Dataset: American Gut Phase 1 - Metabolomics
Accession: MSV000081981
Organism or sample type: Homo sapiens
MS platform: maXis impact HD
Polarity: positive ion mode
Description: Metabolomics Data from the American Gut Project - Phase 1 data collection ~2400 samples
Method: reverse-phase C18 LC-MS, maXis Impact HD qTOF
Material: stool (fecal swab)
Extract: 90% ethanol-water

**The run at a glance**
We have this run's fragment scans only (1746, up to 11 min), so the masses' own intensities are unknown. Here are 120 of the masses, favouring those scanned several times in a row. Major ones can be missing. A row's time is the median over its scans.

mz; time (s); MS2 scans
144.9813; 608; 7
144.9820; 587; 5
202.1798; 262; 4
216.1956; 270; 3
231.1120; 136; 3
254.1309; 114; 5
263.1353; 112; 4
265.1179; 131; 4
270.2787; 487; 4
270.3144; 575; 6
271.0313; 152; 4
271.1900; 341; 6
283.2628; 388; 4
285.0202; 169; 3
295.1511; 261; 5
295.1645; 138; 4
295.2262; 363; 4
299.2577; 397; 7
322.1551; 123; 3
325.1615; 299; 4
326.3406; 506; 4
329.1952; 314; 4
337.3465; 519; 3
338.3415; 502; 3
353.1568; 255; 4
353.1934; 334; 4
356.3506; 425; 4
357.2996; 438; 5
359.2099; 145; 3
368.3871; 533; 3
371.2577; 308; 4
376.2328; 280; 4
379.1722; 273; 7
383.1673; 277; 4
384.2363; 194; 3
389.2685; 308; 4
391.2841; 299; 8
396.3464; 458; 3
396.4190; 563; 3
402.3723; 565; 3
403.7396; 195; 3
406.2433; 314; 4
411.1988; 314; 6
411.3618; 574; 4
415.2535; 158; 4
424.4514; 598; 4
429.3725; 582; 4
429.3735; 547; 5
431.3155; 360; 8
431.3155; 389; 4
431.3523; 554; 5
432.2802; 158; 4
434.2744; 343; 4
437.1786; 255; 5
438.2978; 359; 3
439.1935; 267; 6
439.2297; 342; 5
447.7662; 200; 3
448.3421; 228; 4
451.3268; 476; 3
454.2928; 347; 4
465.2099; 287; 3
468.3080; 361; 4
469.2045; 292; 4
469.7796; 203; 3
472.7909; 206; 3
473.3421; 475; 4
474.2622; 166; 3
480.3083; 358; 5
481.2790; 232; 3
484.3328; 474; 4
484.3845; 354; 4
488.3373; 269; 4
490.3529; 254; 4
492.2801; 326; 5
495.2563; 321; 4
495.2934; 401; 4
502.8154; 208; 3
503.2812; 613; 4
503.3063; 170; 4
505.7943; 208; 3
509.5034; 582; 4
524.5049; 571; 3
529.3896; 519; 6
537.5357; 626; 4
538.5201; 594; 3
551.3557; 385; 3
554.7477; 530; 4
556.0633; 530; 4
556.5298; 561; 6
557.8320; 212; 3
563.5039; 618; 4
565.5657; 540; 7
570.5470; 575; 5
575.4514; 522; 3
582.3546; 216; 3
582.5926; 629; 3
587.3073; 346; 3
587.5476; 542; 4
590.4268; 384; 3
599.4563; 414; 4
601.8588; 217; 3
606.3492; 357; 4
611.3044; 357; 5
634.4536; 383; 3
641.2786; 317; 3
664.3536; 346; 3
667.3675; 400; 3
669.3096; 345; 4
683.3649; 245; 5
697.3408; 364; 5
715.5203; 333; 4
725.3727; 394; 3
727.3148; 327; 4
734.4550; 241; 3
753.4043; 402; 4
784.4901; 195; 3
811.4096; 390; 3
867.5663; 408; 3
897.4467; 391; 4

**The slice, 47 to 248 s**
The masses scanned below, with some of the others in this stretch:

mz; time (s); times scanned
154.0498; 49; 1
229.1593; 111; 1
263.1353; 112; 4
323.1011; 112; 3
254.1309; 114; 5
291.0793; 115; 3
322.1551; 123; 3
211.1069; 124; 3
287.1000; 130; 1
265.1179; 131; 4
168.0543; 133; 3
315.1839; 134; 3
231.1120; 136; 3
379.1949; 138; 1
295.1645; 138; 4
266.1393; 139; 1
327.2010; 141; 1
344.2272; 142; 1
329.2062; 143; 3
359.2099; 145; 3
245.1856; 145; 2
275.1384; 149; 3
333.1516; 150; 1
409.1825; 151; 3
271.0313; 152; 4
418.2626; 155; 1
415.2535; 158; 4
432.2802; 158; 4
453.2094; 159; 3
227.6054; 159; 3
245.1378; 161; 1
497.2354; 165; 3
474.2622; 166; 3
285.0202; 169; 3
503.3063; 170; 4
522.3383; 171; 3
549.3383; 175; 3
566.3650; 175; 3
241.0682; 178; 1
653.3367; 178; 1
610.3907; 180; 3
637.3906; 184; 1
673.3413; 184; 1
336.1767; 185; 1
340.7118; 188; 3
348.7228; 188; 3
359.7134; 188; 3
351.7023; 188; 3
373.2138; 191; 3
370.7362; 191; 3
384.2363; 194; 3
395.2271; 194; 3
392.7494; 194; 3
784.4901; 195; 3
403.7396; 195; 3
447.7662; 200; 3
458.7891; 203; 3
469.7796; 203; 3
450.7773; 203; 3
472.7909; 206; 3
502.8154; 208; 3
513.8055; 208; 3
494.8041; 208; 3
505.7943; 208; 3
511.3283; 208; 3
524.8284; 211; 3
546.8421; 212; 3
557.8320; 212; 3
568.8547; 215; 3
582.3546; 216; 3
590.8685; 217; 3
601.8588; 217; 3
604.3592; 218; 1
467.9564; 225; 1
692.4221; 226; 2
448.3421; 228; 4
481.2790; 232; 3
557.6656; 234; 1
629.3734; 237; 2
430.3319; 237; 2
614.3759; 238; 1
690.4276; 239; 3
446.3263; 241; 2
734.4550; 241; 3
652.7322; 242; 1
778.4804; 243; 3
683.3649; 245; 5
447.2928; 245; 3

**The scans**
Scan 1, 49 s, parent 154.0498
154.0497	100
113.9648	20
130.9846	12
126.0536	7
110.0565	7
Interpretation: Best ion formula, uncertain: C7H8NO3+.

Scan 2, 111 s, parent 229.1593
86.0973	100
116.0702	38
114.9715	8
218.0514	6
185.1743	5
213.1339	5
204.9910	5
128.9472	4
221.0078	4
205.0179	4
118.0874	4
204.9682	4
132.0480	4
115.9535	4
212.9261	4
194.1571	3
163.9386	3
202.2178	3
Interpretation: No annotation.

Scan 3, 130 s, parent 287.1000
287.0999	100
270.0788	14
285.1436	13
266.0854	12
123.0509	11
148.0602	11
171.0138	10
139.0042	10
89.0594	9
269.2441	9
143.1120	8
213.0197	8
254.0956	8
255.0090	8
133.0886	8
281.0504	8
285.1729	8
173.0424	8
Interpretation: Composition C13H16N2NaO4+; not identified further. This ion alone may not settle the call.

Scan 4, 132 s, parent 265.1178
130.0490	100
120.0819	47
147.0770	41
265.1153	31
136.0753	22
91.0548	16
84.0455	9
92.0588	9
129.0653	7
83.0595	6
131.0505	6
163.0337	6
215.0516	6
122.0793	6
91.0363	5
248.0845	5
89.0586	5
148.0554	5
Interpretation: [M+H]+ of C13H16N2O4, probably Phenylacetylglutamine, NC(=O)CCC(NC(=O)Cc1ccccc1)C(=O)O. (p = 0.88). Class: Carboxylic acids and derivatives.
Peak assignments:
- 83.0595 C4H7N2+ (loss of C9H10O4)
- 89.0586 C4H9O2+ (loss of C9H8N2O2)
- 91.0548 C7H7+ benzyl/tropylium
- 129.0653 C5H9N2O2+ (loss of C8H8O2)
- 130.0490 C5H8NO3+ (loss of C8H9NO)
- 136.0753 C8H10NO+ (loss of C5H7NO3)
- 147.0770 C5H11N2O3+ (loss of C8H6O)
- 265.1153 C13H17N2O4+ (precursor)
Chance of each structure for C13H16N2O4 [M+H]+:
- Phenylacetylglutamine, NC(=O)CCC(NC(=O)Cc1ccccc1)C(=O)O (0.88)
- something else (0.12)

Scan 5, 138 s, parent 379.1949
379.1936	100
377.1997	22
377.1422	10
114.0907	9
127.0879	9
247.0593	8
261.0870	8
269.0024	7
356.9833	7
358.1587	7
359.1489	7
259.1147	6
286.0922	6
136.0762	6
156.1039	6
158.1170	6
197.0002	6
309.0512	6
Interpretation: Small ions: 136.0762 C8H10NO+. Possible markers: 136.0762 (tyrosine immonium).

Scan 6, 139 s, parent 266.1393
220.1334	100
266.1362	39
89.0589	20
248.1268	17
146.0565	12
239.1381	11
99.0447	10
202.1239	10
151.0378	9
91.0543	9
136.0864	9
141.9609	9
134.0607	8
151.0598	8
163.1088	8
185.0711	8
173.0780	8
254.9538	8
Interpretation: Composition C14H20NO4+; not identified further. (p = 0.95). Class: Carboxylic acids and derivatives.
Peak assignments:
- 91.0543 C7H7+ (loss of C7H13NO4)
- 99.0447 C5H7O2+ (loss of C9H13NO2)
- 134.0607 C8H8NO+ (loss of C6H12O3)
- 220.1334 C13H18NO2+ (loss of CH2O2)
- 248.1268 C14H18NO3+ (loss of H2O)
- 266.1362 C14H20NO4+ (precursor)

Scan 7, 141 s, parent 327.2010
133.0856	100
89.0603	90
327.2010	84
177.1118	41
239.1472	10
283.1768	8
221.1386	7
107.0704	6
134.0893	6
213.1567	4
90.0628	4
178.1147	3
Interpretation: Composition C14H31O8+; not identified further. (p = 1.00). Class: Organooxygen compounds.
Peak assignments:
- 89.0603 C4H9O2+
- 107.0704 C4H11O3+
- 133.0856 C6H13O3+ (loss of C8H18O5)
- 177.1118 C8H17O4+ (loss of C6H14O4)
- 221.1386 C10H21O5+ (loss of C4H10O3)
- 239.1472 C10H23O6+ (loss of C4H8O2)

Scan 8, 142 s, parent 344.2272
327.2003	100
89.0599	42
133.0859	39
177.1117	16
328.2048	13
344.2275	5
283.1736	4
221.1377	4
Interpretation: Best structure, with high confidence: heptaethylene glycol, OCCOCCOCCOCCOCCOCCOCCO (C14H30O8, [M+NH4]+). (p = 0.97). Class: Organooxygen compounds.
Peak assignments:
- 89.0599 C4H9O2+
- 133.0859 C6H13O3+
- 177.1117 C8H17O4+
- 327.2003 C14H31O8+ (loss of NH3)
- 344.2275 C14H34NO8+ (precursor)
Chance of each structure for C14H30O8 [M+NH4]+:
- heptaethylene glycol, OCCOCCOCCOCCOCCOCCOCCO (0.97)
- something else (0.03)

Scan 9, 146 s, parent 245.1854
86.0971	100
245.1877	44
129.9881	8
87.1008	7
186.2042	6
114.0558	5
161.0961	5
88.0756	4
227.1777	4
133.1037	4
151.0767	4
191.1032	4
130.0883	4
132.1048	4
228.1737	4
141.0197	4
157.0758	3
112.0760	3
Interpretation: [M+H]+ of C12H24N2O3; a weak lead is Leucylleucine, CC(C)CC(N)C(=O)NC(CC(C)C)C(=O)O or something close to it. (p = 0.51). Class: Carboxylic acids and derivatives. This scan alone may not settle the call.
Peak assignments:
- 86.0971 C5H12N+ (loss of C7H13NO3)
- 88.0756 C4H10NO+ (loss of C8H15NO2)
- 114.0558 C5H8NO2+ (loss of C7H17NO)
- 245.1877 C12H25N2O3+ (precursor)
Chance of each structure for C12H24N2O3 [M+H]+:
- Leucylleucine, CC(C)CC(N)C(=O)NC(CC(C)C)C(=O)O (0.26)
- H-Leu-Ile-OH, CCC(C)C(NC(=O)C(N)CC(C)C)C(=O)O (0.12)
- 2-[[(2S)-2-amino-4-methylpentanoyl]amino]hexanoic acid, CCCCC(NC(=O)C(N)CC(C)C)C(=O)O (0.07)
- H-Ile-Leu-OH, CCC(C)C(N)C(=O)NC(CC(C)C)C(=O)O (0.06)
- something else (0.49)

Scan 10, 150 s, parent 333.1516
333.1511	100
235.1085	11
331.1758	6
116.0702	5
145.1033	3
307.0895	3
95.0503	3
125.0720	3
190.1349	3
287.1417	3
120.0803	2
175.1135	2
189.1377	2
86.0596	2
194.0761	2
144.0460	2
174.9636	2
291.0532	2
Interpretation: Small ions: 120.0803 C8H10N+, 116.0702 C5H10NO2+, 86.0596 C4H8NO+. Possible markers: 120.0803 (phenylalanine immonium).

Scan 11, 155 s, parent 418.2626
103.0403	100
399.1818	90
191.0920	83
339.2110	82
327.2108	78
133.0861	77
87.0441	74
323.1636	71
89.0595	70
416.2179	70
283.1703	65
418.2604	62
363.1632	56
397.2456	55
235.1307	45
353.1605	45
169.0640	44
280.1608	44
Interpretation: Best ion formula, uncertain: C21H40NO5S+. This spectrum alone may not be enough to confirm it. Some main peaks are unassigned, so the spectrum may be mixed.

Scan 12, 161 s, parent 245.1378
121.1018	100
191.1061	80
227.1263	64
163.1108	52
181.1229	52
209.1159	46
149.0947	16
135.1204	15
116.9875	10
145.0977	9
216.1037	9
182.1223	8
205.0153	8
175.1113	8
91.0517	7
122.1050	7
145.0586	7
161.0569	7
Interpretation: Ion C12H21O5+, likely [M+H]+ of C12H20O5; structure open. (p = 0.95).
Peak assignments:
- 121.1018 C9H13+ (loss of C3H8O5)
- 163.1108 C11H15O+
- 181.1229 C11H17O2+ (loss of CH2O2 + H2O)
- 191.1061 C12H15O2+ (loss of 3 H2O)
- 209.1159 C12H17O3+ (loss of 2 H2O)
- 227.1263 C12H19O4+ (loss of H2O)

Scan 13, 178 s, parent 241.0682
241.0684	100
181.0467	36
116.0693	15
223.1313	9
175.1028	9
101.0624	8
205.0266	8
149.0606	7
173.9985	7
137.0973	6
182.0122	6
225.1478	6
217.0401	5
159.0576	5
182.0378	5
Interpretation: Ion C9H14NaO6+, likely [M+Na]+ of C9H14O6; structure open.

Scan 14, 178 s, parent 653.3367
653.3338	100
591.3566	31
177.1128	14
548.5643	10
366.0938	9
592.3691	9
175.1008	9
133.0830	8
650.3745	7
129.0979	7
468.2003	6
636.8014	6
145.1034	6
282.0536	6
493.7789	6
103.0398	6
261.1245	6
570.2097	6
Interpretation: Best ion formula, uncertain: C28H54NaO15+. This ion alone may not settle the call.

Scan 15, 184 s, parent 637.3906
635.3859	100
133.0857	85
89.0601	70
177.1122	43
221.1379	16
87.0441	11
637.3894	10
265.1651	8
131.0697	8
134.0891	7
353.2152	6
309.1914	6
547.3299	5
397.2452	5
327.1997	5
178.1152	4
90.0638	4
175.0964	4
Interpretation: Best ion formula, uncertain: C28H59O15+. The selected precursor is its M+2 isotope peak. (p = 0.58)

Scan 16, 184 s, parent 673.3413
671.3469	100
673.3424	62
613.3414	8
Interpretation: Best ion formula, uncertain: C28H58KO15+. This ion alone may not settle the call. Some main peaks are unassigned, so the spectrum may be mixed.

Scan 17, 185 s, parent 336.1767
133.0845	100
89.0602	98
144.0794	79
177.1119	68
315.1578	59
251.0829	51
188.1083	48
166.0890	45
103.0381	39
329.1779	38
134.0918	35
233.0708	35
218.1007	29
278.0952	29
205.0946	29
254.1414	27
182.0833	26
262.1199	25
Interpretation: Small ions: 103.0381 C4H7O3+, 89.0602 C4H9O2+. Possible markers: 89.0602 (polyethylene glycol unit).

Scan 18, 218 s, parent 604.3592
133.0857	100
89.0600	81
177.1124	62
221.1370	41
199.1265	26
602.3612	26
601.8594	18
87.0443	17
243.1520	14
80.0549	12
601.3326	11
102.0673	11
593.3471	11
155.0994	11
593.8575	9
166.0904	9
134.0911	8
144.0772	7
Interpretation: Small ions: 89.0600 C4H9O2+, 87.0443 C4H7O2+. Possible markers: 89.0600 (polyethylene glycol unit).

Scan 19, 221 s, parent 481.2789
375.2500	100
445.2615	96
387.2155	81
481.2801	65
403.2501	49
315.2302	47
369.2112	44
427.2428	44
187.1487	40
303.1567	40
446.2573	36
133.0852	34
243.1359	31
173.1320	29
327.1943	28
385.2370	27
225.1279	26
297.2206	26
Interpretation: Best ion formula, uncertain: C26H41O8+. This scan alone may not settle the call.

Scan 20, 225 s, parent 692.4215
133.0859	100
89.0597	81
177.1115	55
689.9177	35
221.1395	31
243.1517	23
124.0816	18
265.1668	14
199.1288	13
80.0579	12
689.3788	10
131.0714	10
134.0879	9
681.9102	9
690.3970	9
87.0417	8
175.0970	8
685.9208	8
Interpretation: Best ion formula, uncertain: C34H62NO13+. This scan alone may not settle the call. (p = 0.83).
Peak assignments:
- 89.0597 C4H9O2+
- 133.0859 C6H13O3+
- 175.0970 C8H15O4+
- 177.1115 C8H17O4+
- 221.1395 C10H21O5+
- 265.1668 C15H23NO3+•

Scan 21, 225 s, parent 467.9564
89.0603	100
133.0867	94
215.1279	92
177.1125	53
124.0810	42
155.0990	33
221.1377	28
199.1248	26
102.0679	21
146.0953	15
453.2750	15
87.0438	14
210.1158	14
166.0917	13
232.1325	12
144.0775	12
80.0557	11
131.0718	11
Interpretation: Small ions: 133.0867 C6H13O3+, 89.0603 C4H9O2+, 87.0438 C4H7O2+. Possible markers: 133.0867 (polyethylene glycol unit), 89.0603 (polyethylene glycol unit).

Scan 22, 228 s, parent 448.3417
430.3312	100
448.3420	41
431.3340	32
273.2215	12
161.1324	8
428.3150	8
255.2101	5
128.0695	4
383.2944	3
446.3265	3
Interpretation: Composition C27H46NO4+; not identified further. (p = 1.00). Class: Steroids and steroid derivatives.
Peak assignments:
- 161.1324 C12H17+
- 255.2101 C19H27+ (loss of C8H19NO4)
- 273.2215 C19H29O+ (loss of C8H17NO3)
- 430.3312 C27H44NO3+ (loss of H2O)
- 448.3420 C27H46NO4+ (precursor)

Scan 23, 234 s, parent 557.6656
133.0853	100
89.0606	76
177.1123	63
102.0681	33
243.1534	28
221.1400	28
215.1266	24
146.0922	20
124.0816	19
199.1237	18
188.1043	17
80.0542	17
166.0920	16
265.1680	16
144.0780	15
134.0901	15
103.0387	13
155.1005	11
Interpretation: Small ions: 103.0387 C4H7O3+, 89.0606 C4H9O2+. Possible markers: 89.0606 (polyethylene glycol unit).

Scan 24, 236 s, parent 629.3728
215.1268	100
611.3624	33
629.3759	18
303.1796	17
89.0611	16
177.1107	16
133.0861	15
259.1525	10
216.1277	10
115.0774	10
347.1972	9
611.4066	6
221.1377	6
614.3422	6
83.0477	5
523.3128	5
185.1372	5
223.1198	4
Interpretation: Ion C29H57O14+, likely [M+H]+ of C29H56O14; structure open. (p = 0.93).
Peak assignments:
- 133.0861 C6H13O3+
- 215.1268 C11H19O4+
- 221.1377 C10H21O5+
- 259.1525 C13H23O5+
- 303.1796 C15H27O6+
- 523.3128 C25H47O11+ (loss of C4H10O3)
- 611.3624 C29H55O13+ (loss of H2O)
- 629.3759 C29H57O14+ (precursor)
Chance of each structure for C29H56O14 [M+H]+:
- O=C(O)CCCCCCCC(=O)OCCOCCOCCOCCOCCOCCOCCOCCOCCOCCO (in silico) (0.20)
- something else (0.80)

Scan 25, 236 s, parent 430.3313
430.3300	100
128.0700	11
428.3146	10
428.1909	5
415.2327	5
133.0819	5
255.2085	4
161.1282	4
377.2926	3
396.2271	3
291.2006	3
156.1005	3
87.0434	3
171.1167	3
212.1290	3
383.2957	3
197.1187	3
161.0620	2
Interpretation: Best ion formula, uncertain: C27H44NO3+.

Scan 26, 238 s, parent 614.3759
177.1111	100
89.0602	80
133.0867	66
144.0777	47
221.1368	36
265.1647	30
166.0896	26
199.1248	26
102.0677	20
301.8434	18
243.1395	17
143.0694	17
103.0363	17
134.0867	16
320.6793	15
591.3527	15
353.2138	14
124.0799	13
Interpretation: Small ions: 133.0867 C6H13O3+, 89.0602 C4H9O2+. Possible markers: 133.0867 (polyethylene glycol unit), 89.0602 (polyethylene glycol unit).

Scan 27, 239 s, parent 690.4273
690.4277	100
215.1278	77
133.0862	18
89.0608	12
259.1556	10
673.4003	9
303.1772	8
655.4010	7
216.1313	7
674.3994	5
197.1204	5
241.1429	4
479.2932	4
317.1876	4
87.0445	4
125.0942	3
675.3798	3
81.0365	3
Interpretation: Ion C31H64NO15+, likely [M+NH4]+ of C31H60O15; structure open. (p = 0.92).
Peak assignments:
- 87.0445 C4H7O2+
- 133.0862 C6H13O3+
- 215.1278 C11H19O4+
- 241.1429 C13H21O4+
- 259.1556 C16H21NO2+•
- 673.4003 C31H61O15+ (loss of NH3)
- 674.3994 C30H60NO15+ (loss of CH4)
- 690.4277 C31H64NO15+ (precursor)
Chance of each structure for C31H60O15 [M+NH4]+:
- O=C(O)CCCCCCCC(=O)OCCOCCOCCOCCOCCOCCOCCOCCOCCOCCOCCO (in silico) (0.19)
- something else (0.81)

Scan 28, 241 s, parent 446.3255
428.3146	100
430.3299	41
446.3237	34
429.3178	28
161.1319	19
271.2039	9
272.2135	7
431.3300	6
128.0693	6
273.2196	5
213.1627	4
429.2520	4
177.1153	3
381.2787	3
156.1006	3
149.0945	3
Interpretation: Composition C27H44NO4+; not identified further. (p = 0.99). Class: Steroids and steroid derivatives.
Peak assignments:
- 161.1319 C12H17+
- 213.1627 C16H21+
- 271.2039 C19H27O+ (loss of C8H17NO3)
- 273.2196 C19H29O+ (loss of C8H15NO3)
- 428.3146 C27H42NO3+ (loss of H2O)
- 446.3237 C27H44NO4+ (precursor)

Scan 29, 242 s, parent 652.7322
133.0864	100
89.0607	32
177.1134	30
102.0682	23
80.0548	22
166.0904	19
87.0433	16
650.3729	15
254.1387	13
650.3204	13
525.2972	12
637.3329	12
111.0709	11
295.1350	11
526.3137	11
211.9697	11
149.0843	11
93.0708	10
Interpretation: Small ions: 133.0864 C6H13O3+, 93.0708 C7H9+, 87.0433 C4H7O2+. Possible markers: 133.0864 (polyethylene glycol unit).

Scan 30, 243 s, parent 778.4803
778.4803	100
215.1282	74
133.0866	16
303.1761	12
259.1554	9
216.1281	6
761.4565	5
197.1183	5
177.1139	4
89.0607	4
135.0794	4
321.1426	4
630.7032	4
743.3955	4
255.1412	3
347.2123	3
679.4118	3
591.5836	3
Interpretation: Ion C35H72NO17+, likely [M+NH4]+ of C35H68O17; structure open. (p = 0.91).
Peak assignments:
- 133.0866 C6H13O3+
- 135.0794 C9H11O+
- 215.1282 C11H19O4+
- 259.1554 C13H23O5+
- 761.4565 C35H69O17+ (loss of NH3)
- 778.4803 C35H72NO17+ (precursor)
Chance of each structure for C35H68O17 [M+NH4]+:
- O=C(O)CCCCCCCC(=O)OCCOCCOCCOCCOCCOCCOCCOCCOCCOCCOCCOCCOCCO (in silico) (0.20)
- something else (0.80)

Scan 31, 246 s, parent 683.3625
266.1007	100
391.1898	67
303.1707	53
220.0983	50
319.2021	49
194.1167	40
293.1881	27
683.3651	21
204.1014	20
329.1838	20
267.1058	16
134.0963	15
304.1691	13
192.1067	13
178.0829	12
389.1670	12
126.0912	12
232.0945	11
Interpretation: Small ions: 134.0963 C9H12N+.

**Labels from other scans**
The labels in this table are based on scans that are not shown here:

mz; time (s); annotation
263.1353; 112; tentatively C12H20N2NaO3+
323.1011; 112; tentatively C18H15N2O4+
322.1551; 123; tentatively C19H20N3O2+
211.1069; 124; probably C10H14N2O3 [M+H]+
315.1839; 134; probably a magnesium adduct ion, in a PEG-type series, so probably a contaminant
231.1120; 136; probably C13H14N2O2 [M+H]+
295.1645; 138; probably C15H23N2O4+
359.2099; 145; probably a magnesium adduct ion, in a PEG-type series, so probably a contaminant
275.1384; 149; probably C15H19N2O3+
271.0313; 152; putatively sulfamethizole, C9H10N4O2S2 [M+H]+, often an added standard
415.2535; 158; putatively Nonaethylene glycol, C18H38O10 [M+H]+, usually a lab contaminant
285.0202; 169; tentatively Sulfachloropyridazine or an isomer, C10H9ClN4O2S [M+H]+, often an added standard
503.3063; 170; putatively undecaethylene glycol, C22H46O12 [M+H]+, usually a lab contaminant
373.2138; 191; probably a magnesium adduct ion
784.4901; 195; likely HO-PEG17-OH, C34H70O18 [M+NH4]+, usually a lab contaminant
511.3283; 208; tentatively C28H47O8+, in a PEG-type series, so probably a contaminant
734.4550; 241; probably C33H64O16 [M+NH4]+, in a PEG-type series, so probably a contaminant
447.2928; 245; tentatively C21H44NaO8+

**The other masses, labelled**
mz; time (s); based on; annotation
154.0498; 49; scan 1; tentatively C7H8NO3+
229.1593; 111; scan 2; unlabelled
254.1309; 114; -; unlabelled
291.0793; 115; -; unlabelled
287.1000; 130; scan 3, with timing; probably [M+Na]+ of the molecule that gives 265.1179 (likely Phenylacetylglutamine)
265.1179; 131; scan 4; likely Phenylacetylglutamine, C13H16N2O4 [M+H]+
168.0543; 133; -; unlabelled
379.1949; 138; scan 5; unlabelled
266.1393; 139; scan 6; C14H20NO4+
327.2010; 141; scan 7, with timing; probably [M+H]+ of the molecule that gives 344.2272 (heptaethylene glycol), usually a lab contaminant
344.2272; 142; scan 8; heptaethylene glycol, C14H30O8 [M+NH4]+, usually a lab contaminant
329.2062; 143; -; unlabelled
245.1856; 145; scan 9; tentatively Leucylleucine or an isomer, C12H24N2O3 [M+H]+
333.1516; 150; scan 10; unlabelled
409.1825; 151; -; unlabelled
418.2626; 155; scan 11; tentatively C21H40NO5S+ (the spectrum may be mixed)
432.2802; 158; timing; probably [M+NH4]+ of the molecule that gives 415.2535 (putatively Nonaethylene glycol), usually a lab contaminant
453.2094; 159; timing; probably [M+K]+ of the molecule that gives 415.2535 (putatively Nonaethylene glycol), usually a lab contaminant
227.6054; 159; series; likely an ethoxylated polymer, in a series 44.026 Da apart in neutral mass
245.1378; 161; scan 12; probably C12H20O5 [M+H]+
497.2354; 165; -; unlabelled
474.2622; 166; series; likely an ethoxylated polymer, in a series 44.026 Da apart in neutral mass
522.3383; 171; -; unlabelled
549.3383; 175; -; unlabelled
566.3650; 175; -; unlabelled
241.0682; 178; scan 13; probably C9H14O6 [M+Na]+
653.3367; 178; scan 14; tentatively C28H54NaO15+
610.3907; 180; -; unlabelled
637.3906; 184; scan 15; perhaps an isotope peak of C28H59O15+
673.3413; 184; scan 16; tentatively C28H58KO15+ (the spectrum may be mixed)
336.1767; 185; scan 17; unlabelled
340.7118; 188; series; likely an ethoxylated polymer, in a series 44.026 Da apart in neutral mass
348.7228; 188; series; likely an ethoxylated polymer, in a series 44.026 Da apart in neutral mass
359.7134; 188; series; likely an ethoxylated polymer, in a series 44.026 Da apart in neutral mass
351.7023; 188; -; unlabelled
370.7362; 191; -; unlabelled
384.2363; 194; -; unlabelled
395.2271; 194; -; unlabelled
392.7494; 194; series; likely an ethoxylated polymer, in a series 44.026 Da apart in neutral mass
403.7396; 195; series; likely an ethoxylated polymer, in a series 44.026 Da apart in neutral mass
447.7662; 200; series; likely an ethoxylated polymer, in a series 44.026 Da apart in neutral mass
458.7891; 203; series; likely an ethoxylated polymer, in a series 44.026 Da apart in neutral mass
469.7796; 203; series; likely an ethoxylated polymer, in a series 44.026 Da apart in neutral mass
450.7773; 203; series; likely an ethoxylated polymer, in a series 44.026 Da apart in neutral mass
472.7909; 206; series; likely an ethoxylated polymer, in a series 44.026 Da apart in neutral mass
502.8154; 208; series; likely an ethoxylated polymer, in a series 44.026 Da apart in neutral mass
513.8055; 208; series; likely an ethoxylated polymer, in a series 44.026 Da apart in neutral mass
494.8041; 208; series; likely an ethoxylated polymer, in a series 44.026 Da apart in neutral mass
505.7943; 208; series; likely an ethoxylated polymer, in a series 44.026 Da apart in neutral mass
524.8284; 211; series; likely an ethoxylated polymer, in a series 44.026 Da apart in neutral mass
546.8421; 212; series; likely an ethoxylated polymer, in a series 44.026 Da apart in neutral mass
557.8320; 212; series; likely an ethoxylated polymer, in a series 44.026 Da apart in neutral mass
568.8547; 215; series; likely an ethoxylated polymer, in a series 44.026 Da apart in neutral mass
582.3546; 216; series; likely an ethoxylated polymer, in a series 44.026 Da apart in neutral mass
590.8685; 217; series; likely an ethoxylated polymer, in a series 44.026 Da apart in neutral mass
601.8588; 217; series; likely an ethoxylated polymer, in a series 44.026 Da apart in neutral mass
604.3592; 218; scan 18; unlabelled
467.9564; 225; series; likely an ethoxylated polymer, in a series 44.026 Da apart in neutral mass
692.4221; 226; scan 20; tentatively C34H62NO13+, in a PEG-type series, so probably a contaminant
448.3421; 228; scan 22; C27H46NO4+
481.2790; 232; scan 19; tentatively C26H41O8+
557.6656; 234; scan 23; unlabelled
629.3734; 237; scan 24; probably C29H56O14 [M+H]+, in a PEG-type series, so probably a contaminant
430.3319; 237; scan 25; tentatively C27H44NO3+
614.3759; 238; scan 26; unlabelled
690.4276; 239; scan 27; probably C31H60O15 [M+NH4]+, in a PEG-type series, so probably a contaminant
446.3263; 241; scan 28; C27H44NO4+
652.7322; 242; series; likely an ethoxylated polymer, in a series 44.026 Da apart in neutral mass
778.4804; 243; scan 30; probably C35H68O17 [M+NH4]+, in a PEG-type series, so probably a contaminant
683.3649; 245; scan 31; unlabelled

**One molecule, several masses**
- At 131 s, 2 masses probably come from one molecule, likely Phenylacetylglutamine (C13H16N2O4): 265.1179 [M+H]+ and 287.1000 [M+Na]+.
- At 142 s, 2 masses probably come from one molecule, heptaethylene glycol (C14H30O8), usually a lab contaminant: 344.2272 [M+NH4]+ and 327.2010 [M+H]+.
- At 158 s, 3 masses probably come from one molecule, putatively Nonaethylene glycol (C18H38O10), usually a lab contaminant: 415.2535 [M+H]+, 432.2802 [M+NH4]+ and 453.2094 [M+K]+.